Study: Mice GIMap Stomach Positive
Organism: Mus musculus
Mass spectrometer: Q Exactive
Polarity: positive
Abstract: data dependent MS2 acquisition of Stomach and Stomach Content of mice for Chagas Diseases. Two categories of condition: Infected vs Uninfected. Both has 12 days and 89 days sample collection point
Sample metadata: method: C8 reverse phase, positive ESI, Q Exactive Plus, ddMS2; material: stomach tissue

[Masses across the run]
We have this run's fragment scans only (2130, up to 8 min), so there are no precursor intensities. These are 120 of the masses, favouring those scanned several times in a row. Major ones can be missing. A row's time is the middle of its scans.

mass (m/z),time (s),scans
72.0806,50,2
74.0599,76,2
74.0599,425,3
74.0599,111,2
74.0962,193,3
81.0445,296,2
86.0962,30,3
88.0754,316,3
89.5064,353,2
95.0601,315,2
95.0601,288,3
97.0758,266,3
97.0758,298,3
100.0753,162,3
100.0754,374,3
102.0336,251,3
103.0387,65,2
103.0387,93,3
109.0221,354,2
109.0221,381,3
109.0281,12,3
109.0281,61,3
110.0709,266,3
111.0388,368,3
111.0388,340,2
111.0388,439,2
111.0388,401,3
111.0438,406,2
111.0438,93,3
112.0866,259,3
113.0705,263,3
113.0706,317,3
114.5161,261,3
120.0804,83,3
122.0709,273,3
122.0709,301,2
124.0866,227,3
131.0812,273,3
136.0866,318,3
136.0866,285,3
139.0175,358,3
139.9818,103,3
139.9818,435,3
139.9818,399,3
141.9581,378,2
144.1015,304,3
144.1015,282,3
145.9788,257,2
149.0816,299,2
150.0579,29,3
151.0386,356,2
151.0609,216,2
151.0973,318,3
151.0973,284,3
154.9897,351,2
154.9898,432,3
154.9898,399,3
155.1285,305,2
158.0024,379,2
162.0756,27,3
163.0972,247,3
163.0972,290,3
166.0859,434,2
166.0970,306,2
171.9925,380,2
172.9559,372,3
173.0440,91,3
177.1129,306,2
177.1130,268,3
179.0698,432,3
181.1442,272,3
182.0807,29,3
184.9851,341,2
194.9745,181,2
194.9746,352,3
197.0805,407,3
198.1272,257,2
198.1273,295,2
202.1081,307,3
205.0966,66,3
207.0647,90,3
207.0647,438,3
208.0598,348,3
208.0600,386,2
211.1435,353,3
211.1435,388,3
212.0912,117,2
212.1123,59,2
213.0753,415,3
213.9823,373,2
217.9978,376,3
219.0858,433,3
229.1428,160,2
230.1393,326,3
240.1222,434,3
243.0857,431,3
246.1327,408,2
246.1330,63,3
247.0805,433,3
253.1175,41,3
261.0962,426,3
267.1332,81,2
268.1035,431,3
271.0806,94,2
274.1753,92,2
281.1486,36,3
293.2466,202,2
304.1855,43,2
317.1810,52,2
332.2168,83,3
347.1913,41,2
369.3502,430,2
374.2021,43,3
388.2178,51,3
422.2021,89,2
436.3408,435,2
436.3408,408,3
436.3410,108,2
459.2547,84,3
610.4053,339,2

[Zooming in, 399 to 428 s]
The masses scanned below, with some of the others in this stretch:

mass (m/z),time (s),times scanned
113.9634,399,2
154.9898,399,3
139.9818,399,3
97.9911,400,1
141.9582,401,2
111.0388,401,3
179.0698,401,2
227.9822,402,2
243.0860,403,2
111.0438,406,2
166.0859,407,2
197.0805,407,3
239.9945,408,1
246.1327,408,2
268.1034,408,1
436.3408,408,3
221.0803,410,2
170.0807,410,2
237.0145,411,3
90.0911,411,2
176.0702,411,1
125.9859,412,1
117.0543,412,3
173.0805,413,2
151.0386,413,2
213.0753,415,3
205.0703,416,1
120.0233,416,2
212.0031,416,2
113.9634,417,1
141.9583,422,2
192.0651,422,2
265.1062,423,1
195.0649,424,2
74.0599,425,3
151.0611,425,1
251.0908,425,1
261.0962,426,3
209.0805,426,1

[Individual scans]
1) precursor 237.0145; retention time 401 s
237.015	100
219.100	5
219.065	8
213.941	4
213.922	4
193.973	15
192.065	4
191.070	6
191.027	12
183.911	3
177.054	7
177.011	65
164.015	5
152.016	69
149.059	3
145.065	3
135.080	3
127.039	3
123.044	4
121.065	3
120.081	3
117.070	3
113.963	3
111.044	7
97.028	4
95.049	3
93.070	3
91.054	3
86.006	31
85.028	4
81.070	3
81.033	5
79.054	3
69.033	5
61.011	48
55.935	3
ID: C10H9N2OS2+; most likely C10H8N2OS2 as [M+H]+. No structure assigned.
Possible structures for C10H8N2OS2 [M+H]+ (probability): 2-(4,5-dihydro-1,3-thiazol-2-yl)-1,3-benzothiazol-6-ol, Oc1ccc2nc(C3=NCCS3)sc2c1 23% | 2-(4,5-dihydro-1,3-thiazol-2-yl)-1,2-benzothiazol-3-one, O=c1c2ccccc2sn1C1=NCCS1 13% | not listed 64%
Annotated peaks: 237.015 C10H9N2OS2+ precursor | 191.027 C9H7N2OS+ (loss of CH2S) | 177.011 C8H5N2OS+ (loss of C2H4S) | 164.015 C8H6NOS+ (loss of C2H3NS) | 152.016 C7H6NOS+ (loss of C3H3NS) | 145.065 C10H9O+ (loss of N2S2) | 95.049 C6H7O+ (loss of C4H2N2S2) | 91.054 C7H7+ (loss of C3H2N2OS2) | 86.006 C3H4NS+ (loss of C7H5NOS) | 81.033 C5H5O+ (loss of C5H4N2S2) | 79.054 C6H7+ (loss of C4H2N2OS2) | 69.033 C4H5O+ (loss of C6H4N2S2) | 61.011 C2H5S+ (loss of C8H4N2OS)

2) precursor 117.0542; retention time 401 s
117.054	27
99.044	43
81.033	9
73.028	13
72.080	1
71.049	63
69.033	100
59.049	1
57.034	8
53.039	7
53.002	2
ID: Level 3: related to the [M+H-H2O]+ ion of Monomethyl glutaric acid, COC(=O)CCCC(=O)O, with -C (-12.0000 Da). That gives C5H9O3+. Treat the relationship as a lead only.
Annotated peaks: 117.054 C5H9O3+ precursor | 99.044 C5H7O2+ (loss of H2O) | 81.033 C5H5O+ (loss of 2 H2O) | 73.028 C3H5O2+ (loss of C2H4O) | 71.049 C4H7O+ (loss of CH2O2) | 69.033 C4H5O+ (loss of CH4O2) | 59.049 C3H7O+ (loss of C2H2O2) | 57.034 C3H5O+ (loss of C2H4O2) | 53.039 C4H5+ (loss of CH2O2 + H2O)

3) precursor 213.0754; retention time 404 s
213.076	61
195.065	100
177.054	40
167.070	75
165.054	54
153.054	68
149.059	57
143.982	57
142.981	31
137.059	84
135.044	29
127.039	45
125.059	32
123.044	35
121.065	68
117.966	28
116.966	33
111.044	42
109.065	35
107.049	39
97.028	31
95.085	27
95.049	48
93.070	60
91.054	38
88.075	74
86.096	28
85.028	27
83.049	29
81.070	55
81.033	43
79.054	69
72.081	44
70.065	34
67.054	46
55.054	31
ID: Losses from the precursor: H2O to 195.065, CH2O2 to 167.070, C2H4O2 to 153.054, CH2O2 + H2O to 149.059. Fragments with one fitting formula: 167.070 C9H11O3+, 153.054 C8H9O3+, 137.059 C8H9O2+, 127.039 C6H7O3+, 125.059 C7H9O2+, 123.044 C7H7O2+, 121.065 C8H9O+, 111.044 C6H7O2+, 109.065 C7H9O+, 107.049 C7H7O+, 97.028 C5H5O2+, 95.085 C7H11+, 95.049 C6H7O+, 93.070 C7H9+, 91.054 C7H7+, 85.028 C4H5O2+, 83.049 C5H7O+, 81.070 C6H9+, 81.033 C5H5O+, 79.054 C6H7+, 70.065 C4H8N+, 67.054 C5H7+, 55.054 C4H7+. Often a marker: 91.054 (benzyl or tropylium), 70.065 (proline immonium); isomers are possible.

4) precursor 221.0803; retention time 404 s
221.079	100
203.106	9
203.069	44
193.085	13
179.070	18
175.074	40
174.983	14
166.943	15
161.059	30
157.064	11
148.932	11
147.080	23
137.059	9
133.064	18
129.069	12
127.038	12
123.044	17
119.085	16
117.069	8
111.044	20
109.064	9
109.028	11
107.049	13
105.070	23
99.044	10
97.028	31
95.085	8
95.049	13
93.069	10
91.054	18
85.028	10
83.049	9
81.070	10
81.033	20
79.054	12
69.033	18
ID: Composition C12H13O4+; not identified further.
Annotated peaks: 221.079 C12H13O4+ precursor | 203.069 C12H11O3+ (loss of H2O) | 193.085 C11H13O3+ (loss of CO) | 179.070 C10H11O3+ (loss of C2H2O) | 175.074 C11H11O2+ (loss of CH2O2) | 161.059 C10H9O2+ (loss of C2H4O2) | 157.064 C11H9O+ (loss of CH2O2 + H2O) | 147.080 C10H11O+ (loss of C2H2O3) | 137.059 C8H9O2+ (loss of C4H4O2) | 133.064 C9H9O+ (loss of C3H4O3) | 129.069 C10H9+ (loss of C2H4O4) | 127.038 C6H7O3+ (loss of C6H6O) | 123.044 C7H7O2+ (loss of C5H6O2) | 119.085 C9H11+ (loss of C3H2O4) | 117.069 C9H9+ (loss of C3H4O4) | 111.044 C6H7O2+ (loss of C6H6O2) | 109.064 C7H9O+ (loss of C5H4O3) | 109.028 C6H5O2+ (loss of C6H8O2) | 107.049 C7H7O+ (loss of C5H6O3) | 105.070 C8H9+ (loss of C4H4O4) | 99.044 C5H7O2+ (loss of C7H6O2) | 97.028 C5H5O2+ (loss of C7H8O2) | 95.049 C6H7O+ (loss of C6H6O3) | 93.069 C7H9+ (loss of C5H4O4) | 91.054 C7H7+ (loss of C5H6O4) | 85.028 C4H5O2+ (loss of C8H8O2) | 83.049 C5H7O+ (loss of C7H6O3) | 81.070 C6H9+ (loss of C6H4O4) | 81.033 C5H5O+ (loss of C7H8O3) | 79.054 C6H7+ (loss of C6H6O4) | 69.033 C4H5O+ (loss of C8H8O3)

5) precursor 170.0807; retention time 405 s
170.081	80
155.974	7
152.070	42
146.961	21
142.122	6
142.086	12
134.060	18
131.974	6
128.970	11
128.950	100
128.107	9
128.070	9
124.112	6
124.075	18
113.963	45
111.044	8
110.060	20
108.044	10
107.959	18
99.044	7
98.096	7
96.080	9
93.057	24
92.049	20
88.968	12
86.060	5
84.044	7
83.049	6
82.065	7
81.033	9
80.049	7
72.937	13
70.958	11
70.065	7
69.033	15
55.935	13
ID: Composition C8H12NO3+; not identified further.

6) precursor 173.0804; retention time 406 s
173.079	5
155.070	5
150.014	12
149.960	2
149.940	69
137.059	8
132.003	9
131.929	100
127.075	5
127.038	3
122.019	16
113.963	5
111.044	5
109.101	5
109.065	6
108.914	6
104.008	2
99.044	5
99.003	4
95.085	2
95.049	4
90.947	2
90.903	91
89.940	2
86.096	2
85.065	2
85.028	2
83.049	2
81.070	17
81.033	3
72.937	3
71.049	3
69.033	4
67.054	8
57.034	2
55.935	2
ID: Ion formula probably C8H13O4+. The call may need more than this one scan. Much of the strong signal is not assigned to this ion.

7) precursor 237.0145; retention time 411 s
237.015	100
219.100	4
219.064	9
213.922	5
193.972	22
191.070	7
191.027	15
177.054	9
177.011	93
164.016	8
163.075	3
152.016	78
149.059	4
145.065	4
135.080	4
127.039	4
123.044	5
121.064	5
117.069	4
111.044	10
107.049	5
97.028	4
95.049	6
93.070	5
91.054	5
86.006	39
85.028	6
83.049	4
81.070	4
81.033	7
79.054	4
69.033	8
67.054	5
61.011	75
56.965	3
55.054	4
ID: C10H9N2OS2+; most likely C10H8N2OS2 as [M+H]+. No structure assigned.
Possible structures for C10H8N2OS2 [M+H]+ (probability): 2-(4,5-dihydro-1,3-thiazol-2-yl)-1,3-benzothiazol-6-ol, Oc1ccc2nc(C3=NCCS3)sc2c1 23% | 2-(4,5-dihydro-1,3-thiazol-2-yl)-1,2-benzothiazol-3-one, O=c1c2ccccc2sn1C1=NCCS1 13% | not listed 64%
Annotated peaks: 237.015 C10H9N2OS2+ precursor | 191.027 C9H7N2OS+ (loss of CH2S) | 177.011 C8H5N2OS+ (loss of C2H4S) | 164.016 C8H6NOS+ (loss of C2H3NS) | 152.016 C7H6NOS+ (loss of C3H3NS) | 145.065 C10H9O+ (loss of N2S2) | 107.049 C7H7O+ (loss of C3H2N2S2) | 95.049 C6H7O+ (loss of C4H2N2S2) | 91.054 C7H7+ (loss of C3H2N2OS2) | 86.006 C3H4NS+ (loss of C7H5NOS) | 81.033 C5H5O+ (loss of C5H4N2S2) | 79.054 C6H7+ (loss of C4H2N2OS2) | 69.033 C4H5O+ (loss of C6H4N2S2) | 61.011 C2H5S+ (loss of C8H4N2OS)

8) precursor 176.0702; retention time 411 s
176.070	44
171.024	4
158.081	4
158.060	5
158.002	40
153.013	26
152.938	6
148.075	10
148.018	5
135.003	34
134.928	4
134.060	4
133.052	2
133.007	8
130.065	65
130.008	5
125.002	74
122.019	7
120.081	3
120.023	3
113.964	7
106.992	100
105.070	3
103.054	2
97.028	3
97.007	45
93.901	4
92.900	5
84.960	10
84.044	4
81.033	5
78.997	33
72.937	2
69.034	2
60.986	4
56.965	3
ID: C10H10NO2+; most likely C10H9NO2 as [M+H]+. No structure assigned. Much of the strong signal is not assigned to this ion.

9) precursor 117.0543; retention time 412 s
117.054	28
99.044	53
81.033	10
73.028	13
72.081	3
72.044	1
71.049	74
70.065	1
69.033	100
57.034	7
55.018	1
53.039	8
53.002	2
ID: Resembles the [M+H-H2O]+ spectrum of Monomethyl glutaric acid (COC(=O)CCCC(=O)O, m/z 129.0546); the precursor differs by -C. Ion formula C5H9O3+. The formula is firmer than the structure.
Annotated peaks: 117.054 C5H9O3+ precursor | 99.044 C5H7O2+ (loss of H2O) | 81.033 C5H5O+ (loss of 2 H2O) | 73.028 C3H5O2+ (loss of C2H4O) | 71.049 C4H7O+ (loss of CH2O2) | 69.033 C4H5O+ (loss of CH4O2) | 57.034 C3H5O+ (loss of C2H4O2) | 55.018 C3H3O+ (loss of C2H6O2) | 53.039 C4H5+ (loss of CH2O2 + H2O)

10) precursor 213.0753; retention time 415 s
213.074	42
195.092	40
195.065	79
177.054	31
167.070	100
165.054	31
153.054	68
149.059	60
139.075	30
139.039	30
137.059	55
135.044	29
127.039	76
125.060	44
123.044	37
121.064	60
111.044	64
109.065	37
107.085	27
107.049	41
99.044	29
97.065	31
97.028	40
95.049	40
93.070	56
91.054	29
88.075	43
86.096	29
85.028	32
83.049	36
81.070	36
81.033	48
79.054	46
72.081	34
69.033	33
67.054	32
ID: Losses from the precursor: H2O to 195.065, CH2O2 to 167.070, C2H4O2 to 153.054, CH2O2 + H2O to 149.059. Fragments with one fitting formula: 167.070 C9H11O3+, 153.054 C8H9O3+, 139.075 C8H11O2+, 139.039 C7H7O3+, 137.059 C8H9O2+, 127.039 C6H7O3+, 125.060 C7H9O2+, 123.044 C7H7O2+, 121.064 C8H9O+, 111.044 C6H7O2+, 109.065 C7H9O+, 107.085 C8H11+, 107.049 C7H7O+, 99.044 C5H7O2+, 97.065 C6H9O+, 97.028 C5H5O2+, 95.049 C6H7O+, 93.070 C7H9+, 91.054 C7H7+, 85.028 C4H5O2+, 83.049 C5H7O+, 81.070 C6H9+, 81.033 C5H5O+, 79.054 C6H7+, 69.033 C4H5O+, 67.054 C5H7+. Often a marker: 91.054 (benzyl or tropylium); isomers are possible.

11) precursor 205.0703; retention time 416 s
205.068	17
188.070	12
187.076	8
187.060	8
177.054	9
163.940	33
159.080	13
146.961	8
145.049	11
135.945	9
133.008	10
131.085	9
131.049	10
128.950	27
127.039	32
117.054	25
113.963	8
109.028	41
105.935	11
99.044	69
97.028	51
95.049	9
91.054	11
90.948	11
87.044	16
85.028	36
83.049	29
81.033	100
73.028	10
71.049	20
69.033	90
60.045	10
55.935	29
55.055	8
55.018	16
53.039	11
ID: Composition C8H13O6+; not identified further.
Annotated peaks: 205.068 C8H13O6+ precursor | 187.060 C8H11O5+ (loss of H2O) | 145.049 C6H9O4+ (loss of C2H4O2) | 127.039 C6H7O3+ (loss of C2H6O3) | 117.054 C5H9O3+ (loss of C3H4O3) | 109.028 C6H5O2+ | 99.044 C5H7O2+ (loss of C3H6O4) | 97.028 C5H5O2+ (loss of C3H8O4) | 95.049 C6H7O+ (loss of C2H6O5) | 91.054 C7H7+ | 87.044 C4H7O2+ (loss of C4H6O4) | 85.028 C4H5O2+ (loss of C4H8O4) | 83.049 C5H7O+ (loss of C3H6O5) | 81.033 C5H5O+ (loss of C3H8O5) | 73.028 C3H5O2+ (loss of C5H8O4) | 71.049 C4H7O+ (loss of C4H6O5) | 69.033 C4H5O+ (loss of C4H8O5) | 55.055 C4H7+ (loss of C4H6O6) | 55.018 C3H3O+ (loss of C5H10O5) | 53.039 C4H5+ (loss of C4H8O6)

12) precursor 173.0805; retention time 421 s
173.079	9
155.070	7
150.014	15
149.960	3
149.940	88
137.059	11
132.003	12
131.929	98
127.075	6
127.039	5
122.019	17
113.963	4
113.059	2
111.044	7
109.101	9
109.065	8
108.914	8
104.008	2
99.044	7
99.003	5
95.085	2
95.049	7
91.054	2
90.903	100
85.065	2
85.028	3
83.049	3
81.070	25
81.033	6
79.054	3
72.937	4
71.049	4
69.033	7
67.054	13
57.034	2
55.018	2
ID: Ion formula probably C8H13O4+. The call may need more than this one scan. Much of the strong signal is not assigned to this ion.

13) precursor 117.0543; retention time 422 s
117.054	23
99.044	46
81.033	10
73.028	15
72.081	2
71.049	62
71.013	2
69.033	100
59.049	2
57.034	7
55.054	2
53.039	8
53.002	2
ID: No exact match. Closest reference: Monomethyl glutaric acid, COC(=O)CCCC(=O)O ([M+H-H2O]+ 129.0546), shifted by -12.0000 (-C). Ion formula C5H9O3+. The link is tentative.
Annotated peaks: 117.054 C5H9O3+ precursor | 99.044 C5H7O2+ (loss of H2O) | 81.033 C5H5O+ (loss of 2 H2O) | 73.028 C3H5O2+ (loss of C2H4O) | 71.049 C4H7O+ (loss of CH2O2) | 69.033 C4H5O+ (loss of CH4O2) | 59.049 C3H7O+ (loss of C2H2O2) | 57.034 C3H5O+ (loss of C2H4O2) | 55.054 C4H7+ (loss of CH2O3) | 53.039 C4H5+ (loss of CH2O2 + H2O)

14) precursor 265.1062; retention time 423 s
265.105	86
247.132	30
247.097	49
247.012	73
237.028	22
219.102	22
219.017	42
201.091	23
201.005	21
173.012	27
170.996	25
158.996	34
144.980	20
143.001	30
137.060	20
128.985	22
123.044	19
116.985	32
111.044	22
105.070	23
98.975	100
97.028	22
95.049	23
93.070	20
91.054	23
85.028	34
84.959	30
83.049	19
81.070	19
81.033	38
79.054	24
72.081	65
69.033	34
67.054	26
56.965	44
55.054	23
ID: Ion formula probably C14H17O5+.

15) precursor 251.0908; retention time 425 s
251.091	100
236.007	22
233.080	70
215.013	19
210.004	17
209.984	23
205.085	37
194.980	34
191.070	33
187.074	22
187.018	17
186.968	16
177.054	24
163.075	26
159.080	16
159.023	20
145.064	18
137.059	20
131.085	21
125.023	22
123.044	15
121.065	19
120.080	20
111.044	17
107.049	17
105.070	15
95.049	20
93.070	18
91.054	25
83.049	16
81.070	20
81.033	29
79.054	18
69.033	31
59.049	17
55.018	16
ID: Losses from the precursor: H2O to 233.080, CH2O2 to 205.085, C2H4O2 to 191.070, CH2O2 + H2O to 187.074. Fragments with one fitting formula: 137.059 C8H9O2+, 131.085 C10H11+, 125.023 C6H5O3+, 123.044 C7H7O2+, 121.065 C8H9O+, 120.080 C8H10N+, 111.044 C6H7O2+, 107.049 C7H7O+, 105.070 C8H9+, 95.049 C6H7O+, 93.070 C7H9+, 91.054 C7H7+, 83.049 C5H7O+, 81.070 C6H9+, 81.033 C5H5O+, 79.054 C6H7+, 69.033 C4H5O+, 59.049 C3H7O+, 55.018 C3H3O+. Often a marker: 120.080 (phenylalanine immonium), 91.054 (benzyl or tropylium); isomers are possible.

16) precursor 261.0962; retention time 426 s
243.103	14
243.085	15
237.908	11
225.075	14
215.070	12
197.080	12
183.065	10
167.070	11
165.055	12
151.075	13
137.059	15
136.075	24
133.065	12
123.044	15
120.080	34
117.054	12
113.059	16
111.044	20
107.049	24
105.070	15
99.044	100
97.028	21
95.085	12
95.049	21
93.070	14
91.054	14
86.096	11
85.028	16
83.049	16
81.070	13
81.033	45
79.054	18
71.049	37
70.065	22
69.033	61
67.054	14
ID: Formula only (level 4): ion C11H17O7+; adduct uncertain.
Annotated peaks: 225.075 C11H13O5+ (loss of 2 H2O) | 197.080 C10H13O4+ (loss of CH2O2 + H2O) | 183.065 C9H11O4+ (loss of C2H6O3) | 167.070 C9H11O3+ (loss of C2H6O4) | 165.055 C9H9O3+ | 151.075 C9H11O2+ (loss of C2H6O5) | 137.059 C8H9O2+ (loss of C3H8O5) | 133.065 C9H9O+ | 123.044 C7H7O2+ (loss of C4H10O5) | 117.054 C5H9O3+ (loss of C6H8O4) | 113.059 C6H9O2+ (loss of C5H8O5) | 111.044 C6H7O2+ (loss of C5H10O5) | 107.049 C7H7O+ (loss of C4H10O6) | 105.070 C8H9+ (loss of C3H8O7) | 99.044 C5H7O2+ (loss of C6H10O5) | 97.028 C5H5O2+ (loss of C6H12O5) | 95.085 C7H11+ (loss of C4H6O7) | 95.049 C6H7O+ (loss of C5H10O6) | 93.070 C7H9+ (loss of C4H8O7) | 91.054 C7H7+ (loss of C4H10O7) | 85.028 C4H5O2+ (loss of C7H12O5) | 83.049 C5H7O+ (loss of C6H10O6) | 81.070 C6H9+ (loss of C5H8O7) | 81.033 C5H5O+ (loss of C6H12O6) | 79.054 C6H7+ (loss of C5H10O7) | 71.049 C4H7O+ (loss of C7H10O6) | 69.033 C4H5O+ (loss of C7H12O6) | 67.054 C5H7+ (loss of C6H10O7)

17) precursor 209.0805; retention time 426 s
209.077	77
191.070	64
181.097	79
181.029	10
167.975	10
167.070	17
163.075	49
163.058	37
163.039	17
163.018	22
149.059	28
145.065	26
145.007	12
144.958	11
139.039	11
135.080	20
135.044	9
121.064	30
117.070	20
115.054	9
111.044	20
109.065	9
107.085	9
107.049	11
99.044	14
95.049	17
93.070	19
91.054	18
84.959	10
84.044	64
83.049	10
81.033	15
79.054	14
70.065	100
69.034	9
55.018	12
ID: Losses from the precursor: H2O to 191.070, CH2O2 to 163.075, C2H4O2 to 149.059, CH2O2 + H2O to 145.065. Fragments with one fitting formula: 167.070 C9H11O3+, 139.039 C7H7O3+, 135.080 C9H11O+, 121.064 C8H9O+, 117.070 C9H9+, 115.054 C9H7+, 111.044 C6H7O2+, 109.065 C7H9O+, 107.085 C8H11+, 107.049 C7H7O+, 99.044 C5H7O2+, 95.049 C6H7O+, 93.070 C7H9+, 91.054 C7H7+, 84.044 C4H6NO+, 83.049 C5H7O+, 81.033 C5H5O+, 79.054 C6H7+, 70.065 C4H8N+, 69.034 C4H5O+, 55.018 C3H3O+. Often a marker: 91.054 (benzyl or tropylium), 84.044 (glutamate or glutamine fragment), 70.065 (proline immonium); isomers are possible.

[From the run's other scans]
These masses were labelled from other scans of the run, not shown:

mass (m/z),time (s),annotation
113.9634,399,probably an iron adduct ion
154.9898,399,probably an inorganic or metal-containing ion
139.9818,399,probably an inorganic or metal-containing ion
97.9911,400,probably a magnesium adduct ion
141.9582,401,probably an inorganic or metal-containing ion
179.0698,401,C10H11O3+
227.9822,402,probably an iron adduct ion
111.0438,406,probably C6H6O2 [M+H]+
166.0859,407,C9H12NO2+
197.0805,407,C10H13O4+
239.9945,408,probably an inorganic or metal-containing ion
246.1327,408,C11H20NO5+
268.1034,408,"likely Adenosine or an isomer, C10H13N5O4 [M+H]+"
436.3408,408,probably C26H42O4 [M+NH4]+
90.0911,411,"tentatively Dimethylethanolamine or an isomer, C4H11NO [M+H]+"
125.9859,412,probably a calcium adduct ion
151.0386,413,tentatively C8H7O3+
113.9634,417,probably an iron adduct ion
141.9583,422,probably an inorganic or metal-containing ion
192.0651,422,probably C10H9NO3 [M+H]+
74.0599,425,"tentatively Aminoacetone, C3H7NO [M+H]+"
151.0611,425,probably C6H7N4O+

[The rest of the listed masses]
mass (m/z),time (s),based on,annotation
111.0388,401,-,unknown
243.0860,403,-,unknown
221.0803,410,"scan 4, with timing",probably [2M+H]+ of the molecule that gives 111.0438 (C6H6O2)
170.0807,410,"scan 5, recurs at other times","probably C8H12NO3+ (perhaps background, or a peak's tail)"
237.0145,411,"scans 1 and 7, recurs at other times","probably C10H8N2OS2 [M+H]+ (perhaps background, or a peak's tail)"
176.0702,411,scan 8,probably C10H9NO2 [M+H]+ (the spectrum may be mixed)
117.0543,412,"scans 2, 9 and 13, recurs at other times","C5H9O3+ (perhaps background, or a peak's tail)"
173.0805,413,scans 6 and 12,tentatively C8H13O4+ (the spectrum may be mixed)
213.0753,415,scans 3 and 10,unknown
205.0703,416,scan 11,C8H13O6+
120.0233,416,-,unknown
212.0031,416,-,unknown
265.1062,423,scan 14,tentatively C14H17O5+
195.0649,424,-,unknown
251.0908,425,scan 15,unknown
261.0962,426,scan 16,C11H17O7+
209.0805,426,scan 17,unknown

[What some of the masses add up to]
- At 406 s, 2 masses probably come from one molecule, C6H6O2: 111.0438 [M+H]+ and 221.0803 [2M+H]+.